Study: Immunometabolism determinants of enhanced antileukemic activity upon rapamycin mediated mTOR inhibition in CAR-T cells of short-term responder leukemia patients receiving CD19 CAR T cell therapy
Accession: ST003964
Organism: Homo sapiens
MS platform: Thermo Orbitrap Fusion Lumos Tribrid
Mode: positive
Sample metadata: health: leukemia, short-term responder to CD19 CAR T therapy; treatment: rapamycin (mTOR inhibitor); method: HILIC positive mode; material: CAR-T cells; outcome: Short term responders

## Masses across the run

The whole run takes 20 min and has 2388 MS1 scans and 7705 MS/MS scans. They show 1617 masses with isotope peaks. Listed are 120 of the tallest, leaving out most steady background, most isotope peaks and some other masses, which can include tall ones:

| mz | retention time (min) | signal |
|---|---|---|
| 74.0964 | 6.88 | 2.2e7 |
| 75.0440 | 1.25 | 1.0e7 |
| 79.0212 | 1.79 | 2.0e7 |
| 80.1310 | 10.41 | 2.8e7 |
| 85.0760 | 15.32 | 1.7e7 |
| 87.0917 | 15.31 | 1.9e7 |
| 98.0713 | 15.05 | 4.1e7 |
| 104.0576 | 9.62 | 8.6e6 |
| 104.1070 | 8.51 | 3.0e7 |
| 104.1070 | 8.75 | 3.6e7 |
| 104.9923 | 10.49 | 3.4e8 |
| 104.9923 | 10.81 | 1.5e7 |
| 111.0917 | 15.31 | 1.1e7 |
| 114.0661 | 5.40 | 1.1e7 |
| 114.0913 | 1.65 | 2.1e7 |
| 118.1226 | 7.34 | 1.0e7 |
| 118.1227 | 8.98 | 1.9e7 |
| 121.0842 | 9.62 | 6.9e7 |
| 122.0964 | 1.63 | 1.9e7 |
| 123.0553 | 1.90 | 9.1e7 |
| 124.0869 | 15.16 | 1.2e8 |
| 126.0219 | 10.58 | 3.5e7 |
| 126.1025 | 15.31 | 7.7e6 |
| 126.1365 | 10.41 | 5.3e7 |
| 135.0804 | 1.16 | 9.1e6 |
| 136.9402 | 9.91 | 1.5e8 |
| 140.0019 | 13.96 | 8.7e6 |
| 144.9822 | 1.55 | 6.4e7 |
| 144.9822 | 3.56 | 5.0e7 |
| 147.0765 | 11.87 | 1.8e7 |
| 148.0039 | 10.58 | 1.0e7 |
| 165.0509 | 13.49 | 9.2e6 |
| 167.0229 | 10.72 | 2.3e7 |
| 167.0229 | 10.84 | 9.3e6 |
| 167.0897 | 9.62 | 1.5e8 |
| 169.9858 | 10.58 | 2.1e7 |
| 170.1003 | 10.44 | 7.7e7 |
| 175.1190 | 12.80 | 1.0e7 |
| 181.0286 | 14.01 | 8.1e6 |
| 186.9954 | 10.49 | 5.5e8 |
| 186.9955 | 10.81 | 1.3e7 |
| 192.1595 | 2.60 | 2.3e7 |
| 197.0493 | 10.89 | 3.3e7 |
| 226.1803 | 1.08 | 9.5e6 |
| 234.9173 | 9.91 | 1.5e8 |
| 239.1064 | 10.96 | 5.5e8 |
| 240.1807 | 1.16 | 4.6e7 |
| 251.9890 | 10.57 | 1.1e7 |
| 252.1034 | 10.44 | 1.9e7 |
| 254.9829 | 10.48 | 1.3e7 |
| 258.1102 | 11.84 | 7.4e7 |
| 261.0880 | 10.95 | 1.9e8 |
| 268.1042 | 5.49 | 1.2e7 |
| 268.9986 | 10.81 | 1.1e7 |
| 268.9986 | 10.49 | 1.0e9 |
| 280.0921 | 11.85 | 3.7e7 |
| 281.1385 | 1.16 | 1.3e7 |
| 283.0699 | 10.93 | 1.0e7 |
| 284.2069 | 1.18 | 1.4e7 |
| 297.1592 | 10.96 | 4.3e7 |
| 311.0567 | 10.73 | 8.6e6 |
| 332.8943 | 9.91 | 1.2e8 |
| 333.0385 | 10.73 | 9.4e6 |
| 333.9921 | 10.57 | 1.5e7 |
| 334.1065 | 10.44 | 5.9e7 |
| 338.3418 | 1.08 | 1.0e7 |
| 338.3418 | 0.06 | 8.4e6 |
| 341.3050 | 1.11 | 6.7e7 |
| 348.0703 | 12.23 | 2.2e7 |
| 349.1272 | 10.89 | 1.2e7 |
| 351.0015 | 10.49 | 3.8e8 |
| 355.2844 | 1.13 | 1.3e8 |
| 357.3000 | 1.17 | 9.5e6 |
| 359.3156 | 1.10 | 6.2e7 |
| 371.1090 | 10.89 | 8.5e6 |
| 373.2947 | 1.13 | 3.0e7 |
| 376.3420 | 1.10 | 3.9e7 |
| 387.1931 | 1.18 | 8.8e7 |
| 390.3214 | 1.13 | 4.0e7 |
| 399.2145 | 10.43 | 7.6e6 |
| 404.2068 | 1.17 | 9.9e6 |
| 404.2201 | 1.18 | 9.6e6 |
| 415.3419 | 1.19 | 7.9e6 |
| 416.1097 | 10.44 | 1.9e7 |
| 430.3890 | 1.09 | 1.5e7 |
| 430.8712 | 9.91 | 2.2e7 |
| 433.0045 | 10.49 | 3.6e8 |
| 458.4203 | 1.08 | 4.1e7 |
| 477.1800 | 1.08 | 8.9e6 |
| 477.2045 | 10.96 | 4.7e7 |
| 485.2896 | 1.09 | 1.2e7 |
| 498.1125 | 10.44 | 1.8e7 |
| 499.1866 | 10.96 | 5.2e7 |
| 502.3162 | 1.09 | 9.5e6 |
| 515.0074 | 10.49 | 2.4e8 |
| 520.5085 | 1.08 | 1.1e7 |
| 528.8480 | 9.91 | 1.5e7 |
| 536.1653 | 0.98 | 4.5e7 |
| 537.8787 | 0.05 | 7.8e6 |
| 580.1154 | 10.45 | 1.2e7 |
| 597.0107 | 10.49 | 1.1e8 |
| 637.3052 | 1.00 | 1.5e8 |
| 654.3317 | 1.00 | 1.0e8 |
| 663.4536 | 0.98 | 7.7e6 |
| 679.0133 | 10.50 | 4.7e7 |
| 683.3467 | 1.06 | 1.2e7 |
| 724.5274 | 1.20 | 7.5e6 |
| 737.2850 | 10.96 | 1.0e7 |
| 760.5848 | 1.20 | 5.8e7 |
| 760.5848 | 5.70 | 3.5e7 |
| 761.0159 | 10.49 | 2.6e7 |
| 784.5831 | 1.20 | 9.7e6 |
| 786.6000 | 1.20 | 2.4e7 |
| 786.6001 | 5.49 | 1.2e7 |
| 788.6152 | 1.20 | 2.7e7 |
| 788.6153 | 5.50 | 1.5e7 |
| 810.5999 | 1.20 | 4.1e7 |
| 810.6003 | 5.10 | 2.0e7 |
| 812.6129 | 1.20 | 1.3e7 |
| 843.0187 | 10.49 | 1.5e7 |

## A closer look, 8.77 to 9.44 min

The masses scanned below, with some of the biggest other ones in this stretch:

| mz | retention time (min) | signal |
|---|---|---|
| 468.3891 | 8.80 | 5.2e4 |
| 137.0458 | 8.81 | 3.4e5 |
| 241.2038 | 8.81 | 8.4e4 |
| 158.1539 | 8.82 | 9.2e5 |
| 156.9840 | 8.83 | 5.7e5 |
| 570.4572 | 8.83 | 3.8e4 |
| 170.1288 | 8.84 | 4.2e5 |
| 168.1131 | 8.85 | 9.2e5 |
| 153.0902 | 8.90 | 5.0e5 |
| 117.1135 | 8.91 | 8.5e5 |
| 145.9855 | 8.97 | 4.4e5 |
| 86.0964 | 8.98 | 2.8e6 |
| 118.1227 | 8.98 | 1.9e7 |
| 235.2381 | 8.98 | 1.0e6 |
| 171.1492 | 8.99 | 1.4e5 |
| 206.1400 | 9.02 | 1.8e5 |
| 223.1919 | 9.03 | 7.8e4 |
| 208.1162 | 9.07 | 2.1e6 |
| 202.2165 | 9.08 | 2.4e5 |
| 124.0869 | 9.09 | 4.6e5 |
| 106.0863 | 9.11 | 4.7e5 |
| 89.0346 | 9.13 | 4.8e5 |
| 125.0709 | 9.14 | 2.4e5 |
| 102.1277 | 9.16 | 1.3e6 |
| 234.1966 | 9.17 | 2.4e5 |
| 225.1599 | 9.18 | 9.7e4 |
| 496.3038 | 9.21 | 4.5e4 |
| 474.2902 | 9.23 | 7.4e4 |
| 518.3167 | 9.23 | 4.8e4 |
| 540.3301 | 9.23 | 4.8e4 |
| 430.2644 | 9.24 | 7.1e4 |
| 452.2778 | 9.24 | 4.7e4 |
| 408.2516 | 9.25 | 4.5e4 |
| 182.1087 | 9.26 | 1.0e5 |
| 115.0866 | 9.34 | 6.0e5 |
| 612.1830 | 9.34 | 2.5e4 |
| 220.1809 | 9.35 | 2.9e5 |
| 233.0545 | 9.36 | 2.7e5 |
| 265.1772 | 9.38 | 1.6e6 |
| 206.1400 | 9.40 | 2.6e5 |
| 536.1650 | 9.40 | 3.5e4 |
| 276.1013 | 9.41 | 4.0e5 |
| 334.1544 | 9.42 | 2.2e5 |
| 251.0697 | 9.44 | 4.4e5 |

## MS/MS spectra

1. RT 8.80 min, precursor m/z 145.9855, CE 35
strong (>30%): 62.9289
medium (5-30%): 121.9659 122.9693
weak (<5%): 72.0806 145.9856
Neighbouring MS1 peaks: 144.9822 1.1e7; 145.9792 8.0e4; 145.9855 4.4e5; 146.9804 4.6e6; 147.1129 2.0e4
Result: Likely inorganic or metal-containing ion.

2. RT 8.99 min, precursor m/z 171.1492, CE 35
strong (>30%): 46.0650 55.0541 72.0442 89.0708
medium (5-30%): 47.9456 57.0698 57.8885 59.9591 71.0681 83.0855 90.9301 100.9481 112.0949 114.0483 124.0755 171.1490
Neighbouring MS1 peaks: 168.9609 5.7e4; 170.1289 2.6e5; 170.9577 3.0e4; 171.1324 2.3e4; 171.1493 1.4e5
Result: [M+H]+ of C9H18N2O: 3-Cyclohexyl-1,1-dimethylurea, CN(C)C(=O)NC1CCCCC1, or an isomer much like it. Likely class: Organic carbonic acids and derivatives.
Possible structures for C9H18N2O [M+H]+ (probability): 0.45 3-Cyclohexyl-1,1-dimethylurea, CN(C)C(=O)NC1CCCCC1 | 0.55 none of these
Annotated peaks: 46.0650 C2H8N+ (C7H11NO lost) | 55.0541 C4H7+ (C5H12N2O lost) | 57.0698 C4H9+ (C5H10N2O lost) | 72.0442 C3H6NO+ (C6H13N lost) | 83.0855 C6H11+ (C3H8N2O lost) | 89.0708 C3H9N2O+ (C6H10 lost) | 171.1490 precursor

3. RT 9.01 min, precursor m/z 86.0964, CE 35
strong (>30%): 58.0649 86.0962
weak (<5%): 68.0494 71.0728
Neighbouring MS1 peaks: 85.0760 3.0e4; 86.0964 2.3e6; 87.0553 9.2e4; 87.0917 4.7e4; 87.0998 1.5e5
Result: Composition C5H12N+; not identified further.
Annotated peaks: 58.0649 C3H8N+ (C2H4 lost) | 86.0962 precursor

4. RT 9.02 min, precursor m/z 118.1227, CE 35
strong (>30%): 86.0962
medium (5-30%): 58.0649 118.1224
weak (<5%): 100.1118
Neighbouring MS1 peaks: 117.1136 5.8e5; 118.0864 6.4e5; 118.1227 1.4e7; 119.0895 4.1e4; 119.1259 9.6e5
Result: Composition C6H16NO+; not identified further.
Annotated peaks: 58.0649 C3H8N+ (C3H8O lost) | 86.0962 C5H12N+ (CH4O lost) | 118.1224 precursor

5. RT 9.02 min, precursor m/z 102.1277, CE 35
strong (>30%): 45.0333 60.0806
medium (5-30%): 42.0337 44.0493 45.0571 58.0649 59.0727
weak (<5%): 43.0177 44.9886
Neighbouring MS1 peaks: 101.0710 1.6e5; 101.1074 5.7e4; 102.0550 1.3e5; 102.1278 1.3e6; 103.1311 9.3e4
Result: Composition C6H16N+; not identified further.
Annotated peaks: 44.0493 C2H6N+ (C4H10 lost) | 58.0649 C3H8N+ (C3H8 lost) | 60.0806 C3H10N+ (C3H6 lost)

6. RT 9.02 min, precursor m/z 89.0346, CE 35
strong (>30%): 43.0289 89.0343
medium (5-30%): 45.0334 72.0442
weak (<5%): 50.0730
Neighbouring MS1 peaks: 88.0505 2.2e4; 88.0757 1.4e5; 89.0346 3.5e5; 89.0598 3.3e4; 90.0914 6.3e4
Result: C2H5N2O2+; most likely C2H4N2O2 as [M+H]+. No structure assigned. Likely class: Carboxylic acids and derivatives.

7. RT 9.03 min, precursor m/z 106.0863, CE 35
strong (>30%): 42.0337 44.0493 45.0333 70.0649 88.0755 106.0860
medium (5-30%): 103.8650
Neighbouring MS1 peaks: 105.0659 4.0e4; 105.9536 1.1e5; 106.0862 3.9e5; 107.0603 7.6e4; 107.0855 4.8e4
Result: Level 2: Diethanolamine | C4H11NO2 | [M+H]+ | OCCNCCO.
Annotated peaks: 42.0337 C2H4N+ | 44.0493 C2H6N+ (C2H6O2 lost) | 45.0333 C2H5O+ (C2H7NO lost) | 70.0649 C4H8N+ (2 H2O lost) | 88.0755 C4H10NO+ (H2O lost) | 106.0860 precursor

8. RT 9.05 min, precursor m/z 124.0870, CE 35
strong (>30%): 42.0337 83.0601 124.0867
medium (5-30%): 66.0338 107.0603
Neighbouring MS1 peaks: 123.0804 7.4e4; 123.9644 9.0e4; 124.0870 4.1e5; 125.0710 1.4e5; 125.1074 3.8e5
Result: Composition C6H10N3+; not identified further.
Annotated peaks: 42.0337 C2H4N+ (C4H6N2 lost) | 66.0338 C4H4N+ (C2H6N2 lost) | 83.0601 C4H7N2+ (C2H3N lost) | 107.0603 C6H7N2+ (NH3 lost) | 124.0867 precursor

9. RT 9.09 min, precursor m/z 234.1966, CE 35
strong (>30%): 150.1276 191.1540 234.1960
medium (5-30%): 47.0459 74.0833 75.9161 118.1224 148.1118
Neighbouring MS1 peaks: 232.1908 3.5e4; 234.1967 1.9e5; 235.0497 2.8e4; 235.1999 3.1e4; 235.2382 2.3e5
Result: Ion C14H24N3+; neutral C14H23N3, RDBE 5; structure open.
Annotated peaks: 148.1118 C10H14N+ (C4H10N2 lost) | 150.1276 C10H16N+ (C4H8N2 lost) | 191.1540 C12H19N2+ (C2H5N lost) | 234.1960 precursor

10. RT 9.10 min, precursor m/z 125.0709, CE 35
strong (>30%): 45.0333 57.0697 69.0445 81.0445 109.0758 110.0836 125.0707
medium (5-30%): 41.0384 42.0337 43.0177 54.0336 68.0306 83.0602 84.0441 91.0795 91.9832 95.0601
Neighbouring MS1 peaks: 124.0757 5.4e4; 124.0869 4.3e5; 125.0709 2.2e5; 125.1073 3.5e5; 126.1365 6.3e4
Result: Composition C6H9N2O+; not identified further.
Possible structures for C6H9N2O [M]+ (probability): 0.11 2-pyrimidin-1-ium-1-ylethanol, OCC[n+]1cccnc1 | 0.07 OCC[n+]1ccncc1 (in silico) | 0.05 OCC[n+]1ccccn1 (in silico) | 0.77 none of these
Annotated peaks: 41.0384 C3H5+ (C3H4N2O lost) | 42.0337 C2H4N+ (C4H5NO lost) | 43.0177 C2H3O+ (C4H6N2 lost) | 45.0333 C2H5O+ (C4H4N2 lost) | 54.0336 C3H4N+ (C3H5NO lost) | 57.0697 C4H9+ (C2N2O lost) | 69.0445 C3H5N2+ (C3H4O lost) | 81.0445 C4H5N2+ (C2H4O lost) | 83.0602 C4H7N2+ (C2H2O lost) | 84.0441 C4H6NO+ (C2H3N lost) | 95.0601 C5H7N2+ (CH2O lost) | 125.0707 precursor

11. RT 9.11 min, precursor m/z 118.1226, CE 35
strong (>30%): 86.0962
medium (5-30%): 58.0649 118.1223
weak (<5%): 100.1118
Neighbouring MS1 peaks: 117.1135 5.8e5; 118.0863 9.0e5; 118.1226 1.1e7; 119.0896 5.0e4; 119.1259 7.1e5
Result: Composition C6H16NO+; not identified further.
Annotated peaks: 58.0649 C3H8N+ (C3H8O lost) | 86.0962 C5H12N+ (CH4O lost) | 118.1223 precursor

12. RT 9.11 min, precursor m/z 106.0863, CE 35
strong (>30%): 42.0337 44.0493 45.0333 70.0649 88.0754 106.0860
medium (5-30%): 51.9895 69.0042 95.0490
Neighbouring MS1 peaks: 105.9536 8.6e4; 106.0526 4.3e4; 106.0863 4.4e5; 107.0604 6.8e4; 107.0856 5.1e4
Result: Level 2: Diethanolamine | C4H11NO2 | [M+H]+ | OCCNCCO No standard was run, so an isomer is possible.
Annotated peaks: 42.0337 C2H4N+ | 44.0493 C2H6N+ (C2H6O2 lost) | 45.0333 C2H5O+ (C2H7NO lost) | 70.0649 C4H8N+ (2 H2O lost) | 88.0754 C4H10NO+ (H2O lost) | 106.0860 precursor

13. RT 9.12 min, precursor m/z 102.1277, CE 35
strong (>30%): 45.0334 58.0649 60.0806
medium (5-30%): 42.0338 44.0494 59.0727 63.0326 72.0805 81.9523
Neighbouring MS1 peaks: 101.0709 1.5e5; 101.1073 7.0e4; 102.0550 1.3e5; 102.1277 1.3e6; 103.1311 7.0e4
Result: Composition C6H16N+; not identified further. Likely class: Organonitrogen compounds.
Annotated peaks: 44.0494 C2H6N+ (C4H10 lost) | 58.0649 C3H8N+ (C3H8 lost) | 60.0806 C3H10N+ (C3H6 lost) | 72.0805 C4H10N+ (C2H6 lost)

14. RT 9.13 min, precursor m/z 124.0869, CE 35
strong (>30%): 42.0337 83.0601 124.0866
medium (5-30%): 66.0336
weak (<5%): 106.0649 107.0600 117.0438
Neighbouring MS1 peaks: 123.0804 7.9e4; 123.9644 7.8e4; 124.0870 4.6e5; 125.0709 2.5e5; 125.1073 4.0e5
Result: Composition C6H10N3+; not identified further.
Annotated peaks: 42.0337 C2H4N+ (C4H6N2 lost) | 66.0336 C4H4N+ (C2H6N2 lost) | 83.0601 C4H7N2+ (C2H3N lost) | 107.0600 C6H7N2+ (NH3 lost) | 124.0866 precursor

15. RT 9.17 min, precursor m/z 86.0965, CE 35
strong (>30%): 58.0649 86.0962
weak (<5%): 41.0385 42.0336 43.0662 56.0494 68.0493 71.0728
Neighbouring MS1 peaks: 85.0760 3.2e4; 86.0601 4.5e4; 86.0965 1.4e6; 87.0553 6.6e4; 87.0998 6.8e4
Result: Elutes with scan 4, whose fragments include this mass, so it may be a piece broken off in the ion source. From this scan alone: Composition C5H12N+; not identified further.
Annotated peaks: 41.0385 C3H5+ (C2H7N lost) | 56.0494 C3H6N+ (C2H6 lost) | 58.0649 C3H8N+ (C2H4 lost) | 86.0962 precursor

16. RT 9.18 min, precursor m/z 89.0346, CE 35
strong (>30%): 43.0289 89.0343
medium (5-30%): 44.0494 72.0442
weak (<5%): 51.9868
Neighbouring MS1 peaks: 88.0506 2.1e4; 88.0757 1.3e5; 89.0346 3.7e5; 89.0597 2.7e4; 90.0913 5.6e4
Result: C2H5N2O2+; most likely C2H4N2O2 as [M+H]+. No structure assigned. Likely class: Carboxylic acids and derivatives.

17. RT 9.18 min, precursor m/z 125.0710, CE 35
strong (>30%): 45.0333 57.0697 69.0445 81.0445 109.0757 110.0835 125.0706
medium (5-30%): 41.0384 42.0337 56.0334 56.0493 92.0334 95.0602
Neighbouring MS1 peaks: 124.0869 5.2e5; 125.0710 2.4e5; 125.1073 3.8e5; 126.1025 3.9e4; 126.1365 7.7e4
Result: Composition C6H9N2O+; not identified further.
Possible structures for C6H9N2O [M]+ (probability): 0.11 2-pyrimidin-1-ium-1-ylethanol, OCC[n+]1cccnc1 | 0.07 OCC[n+]1ccncc1 (in silico) | 0.05 OCC[n+]1ccccn1 (in silico) | 0.77 none of these
Annotated peaks: 41.0384 C3H5+ (C3H4N2O lost) | 42.0337 C2H4N+ (C4H5NO lost) | 45.0333 C2H5O+ (C4H4N2 lost) | 56.0493 C3H6N+ (C3H3NO lost) | 57.0697 C4H9+ (C2N2O lost) | 69.0445 C3H5N2+ (C3H4O lost) | 81.0445 C4H5N2+ (C2H4O lost) | 95.0602 C5H7N2+ (CH2O lost) | 125.0706 precursor

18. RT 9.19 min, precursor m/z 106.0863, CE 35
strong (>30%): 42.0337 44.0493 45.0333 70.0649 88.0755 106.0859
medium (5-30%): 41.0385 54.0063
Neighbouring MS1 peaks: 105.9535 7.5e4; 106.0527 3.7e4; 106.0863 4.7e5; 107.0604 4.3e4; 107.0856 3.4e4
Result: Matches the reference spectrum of Diethanolamine. Formula C4H11NO2, ion [M+H]+, structure OCCNCCO.
Annotated peaks: 41.0385 C3H5+ | 42.0337 C2H4N+ | 44.0493 C2H6N+ (C2H6O2 lost) | 45.0333 C2H5O+ (C2H7NO lost) | 70.0649 C4H8N+ (2 H2O lost) | 88.0755 C4H10NO+ (H2O lost) | 106.0859 precursor

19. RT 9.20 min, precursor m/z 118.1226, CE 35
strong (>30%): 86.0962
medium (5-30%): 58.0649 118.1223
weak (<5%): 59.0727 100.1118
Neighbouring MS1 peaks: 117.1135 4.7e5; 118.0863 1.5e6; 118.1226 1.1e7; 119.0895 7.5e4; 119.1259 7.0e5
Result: Composition C6H16NO+; not identified further.
Annotated peaks: 58.0649 C3H8N+ (C3H8O lost) | 86.0962 C5H12N+ (CH4O lost) | 118.1223 precursor

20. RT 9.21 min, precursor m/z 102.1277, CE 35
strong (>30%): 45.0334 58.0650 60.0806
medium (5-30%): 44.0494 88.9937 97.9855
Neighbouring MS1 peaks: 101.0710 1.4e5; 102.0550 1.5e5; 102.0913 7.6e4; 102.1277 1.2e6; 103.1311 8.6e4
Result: Composition C6H16N+; not identified further. Likely class: Organonitrogen compounds.
Annotated peaks: 44.0494 C2H6N+ (C4H10 lost) | 58.0650 C3H8N+ (C3H8 lost) | 60.0806 C3H10N+ (C3H6 lost)

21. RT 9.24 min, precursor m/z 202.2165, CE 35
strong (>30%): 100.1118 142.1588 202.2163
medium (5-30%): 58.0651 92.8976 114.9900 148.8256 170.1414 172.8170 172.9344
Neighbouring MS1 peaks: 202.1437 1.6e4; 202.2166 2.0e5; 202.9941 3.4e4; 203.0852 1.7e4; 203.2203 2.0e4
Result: Composition C12H28NO+; not identified further.
Annotated peaks: 58.0651 C3H8N+ (C9H20O lost) | 100.1118 C6H14N+ (C6H14O lost) | 142.1588 C9H20N+ (C3H8O lost) | 202.2163 precursor

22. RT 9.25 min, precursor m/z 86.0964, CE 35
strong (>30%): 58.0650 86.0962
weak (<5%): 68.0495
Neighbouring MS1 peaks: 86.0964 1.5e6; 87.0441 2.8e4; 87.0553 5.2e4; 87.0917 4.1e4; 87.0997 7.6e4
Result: This mass peaks at the same time as that of scan 4, which has this ion among its fragments, so it may be a piece formed before the scan. Going by this scan only: Composition C5H12N+; not identified further. Possibly formed in the source.
Annotated peaks: 58.0650 C3H8N+ (C2H4 lost) | 86.0962 precursor

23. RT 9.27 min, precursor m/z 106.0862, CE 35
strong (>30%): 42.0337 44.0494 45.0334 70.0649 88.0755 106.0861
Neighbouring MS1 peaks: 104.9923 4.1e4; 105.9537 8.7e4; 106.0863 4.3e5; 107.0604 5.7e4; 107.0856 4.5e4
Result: [M+H]+, C4H11NO2, C(CO)NCCO, Diethanolamine [level 2] Isomers are not excluded.
Annotated peaks: 42.0337 C2H4N+ | 44.0494 C2H6N+ (C2H6O2 lost) | 45.0334 C2H5O+ (C2H7NO lost) | 70.0649 C4H8N+ (2 H2O lost) | 88.0755 C4H10NO+ (H2O lost) | 106.0861 precursor

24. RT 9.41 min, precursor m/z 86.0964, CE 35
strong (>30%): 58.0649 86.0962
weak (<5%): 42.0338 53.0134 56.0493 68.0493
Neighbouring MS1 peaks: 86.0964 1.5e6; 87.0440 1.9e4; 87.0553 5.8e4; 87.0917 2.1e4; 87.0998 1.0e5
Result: This mass peaks at the same time as that of scan 4, whose fragments include this mass, so it may be a piece broken off in the ion source. Going by this scan only: Composition C5H12N+; not identified further.
Annotated peaks: 58.0649 C3H8N+ (C2H4 lost) | 86.0962 precursor

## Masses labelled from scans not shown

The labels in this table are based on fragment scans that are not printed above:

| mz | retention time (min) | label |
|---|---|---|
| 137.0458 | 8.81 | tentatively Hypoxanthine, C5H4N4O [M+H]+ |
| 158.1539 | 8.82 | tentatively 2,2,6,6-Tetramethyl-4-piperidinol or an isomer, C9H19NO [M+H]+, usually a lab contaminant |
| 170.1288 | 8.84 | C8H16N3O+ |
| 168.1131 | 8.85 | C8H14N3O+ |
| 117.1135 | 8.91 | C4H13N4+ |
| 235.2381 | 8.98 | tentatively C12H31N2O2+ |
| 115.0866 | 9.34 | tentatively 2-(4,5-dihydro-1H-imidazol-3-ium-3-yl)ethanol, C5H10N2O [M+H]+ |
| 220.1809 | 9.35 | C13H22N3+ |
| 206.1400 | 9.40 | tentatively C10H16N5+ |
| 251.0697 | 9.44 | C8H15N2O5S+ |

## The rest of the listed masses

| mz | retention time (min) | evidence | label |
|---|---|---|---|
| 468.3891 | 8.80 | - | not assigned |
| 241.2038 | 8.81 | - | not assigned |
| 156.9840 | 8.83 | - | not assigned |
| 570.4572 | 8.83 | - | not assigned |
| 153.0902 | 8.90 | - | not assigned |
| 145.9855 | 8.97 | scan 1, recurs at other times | probably an inorganic or metal-containing ion (perhaps background, or a peak's tail) |
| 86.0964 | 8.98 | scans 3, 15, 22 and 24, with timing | C5H12N+, probably an in-source fragment of the molecule that gives 118.1227 (C6H16NO+) |
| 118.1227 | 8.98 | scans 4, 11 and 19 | C6H16NO+ |
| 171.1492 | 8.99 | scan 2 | 3-Cyclohexyl-1,1-dimethylurea or an isomer, C9H18N2O [M+H]+ |
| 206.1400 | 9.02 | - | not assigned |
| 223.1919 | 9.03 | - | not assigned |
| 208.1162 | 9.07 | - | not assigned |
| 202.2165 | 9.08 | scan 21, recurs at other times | C12H28NO+ (perhaps background, or a peak's tail) |
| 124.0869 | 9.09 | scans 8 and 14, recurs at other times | C6H10N3+ (perhaps background, or a peak's tail) |
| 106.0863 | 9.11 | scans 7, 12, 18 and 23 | putatively Diethanolamine, C4H11NO2 [M+H]+, usually a lab contaminant |
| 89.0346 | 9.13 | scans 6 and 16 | probably C2H4N2O2 [M+H]+ |
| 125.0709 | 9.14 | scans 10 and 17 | C6H9N2O+ |
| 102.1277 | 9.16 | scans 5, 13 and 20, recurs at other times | C6H16N+ (perhaps background, or a peak's tail) |
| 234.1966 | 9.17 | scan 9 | C14H24N3+ |
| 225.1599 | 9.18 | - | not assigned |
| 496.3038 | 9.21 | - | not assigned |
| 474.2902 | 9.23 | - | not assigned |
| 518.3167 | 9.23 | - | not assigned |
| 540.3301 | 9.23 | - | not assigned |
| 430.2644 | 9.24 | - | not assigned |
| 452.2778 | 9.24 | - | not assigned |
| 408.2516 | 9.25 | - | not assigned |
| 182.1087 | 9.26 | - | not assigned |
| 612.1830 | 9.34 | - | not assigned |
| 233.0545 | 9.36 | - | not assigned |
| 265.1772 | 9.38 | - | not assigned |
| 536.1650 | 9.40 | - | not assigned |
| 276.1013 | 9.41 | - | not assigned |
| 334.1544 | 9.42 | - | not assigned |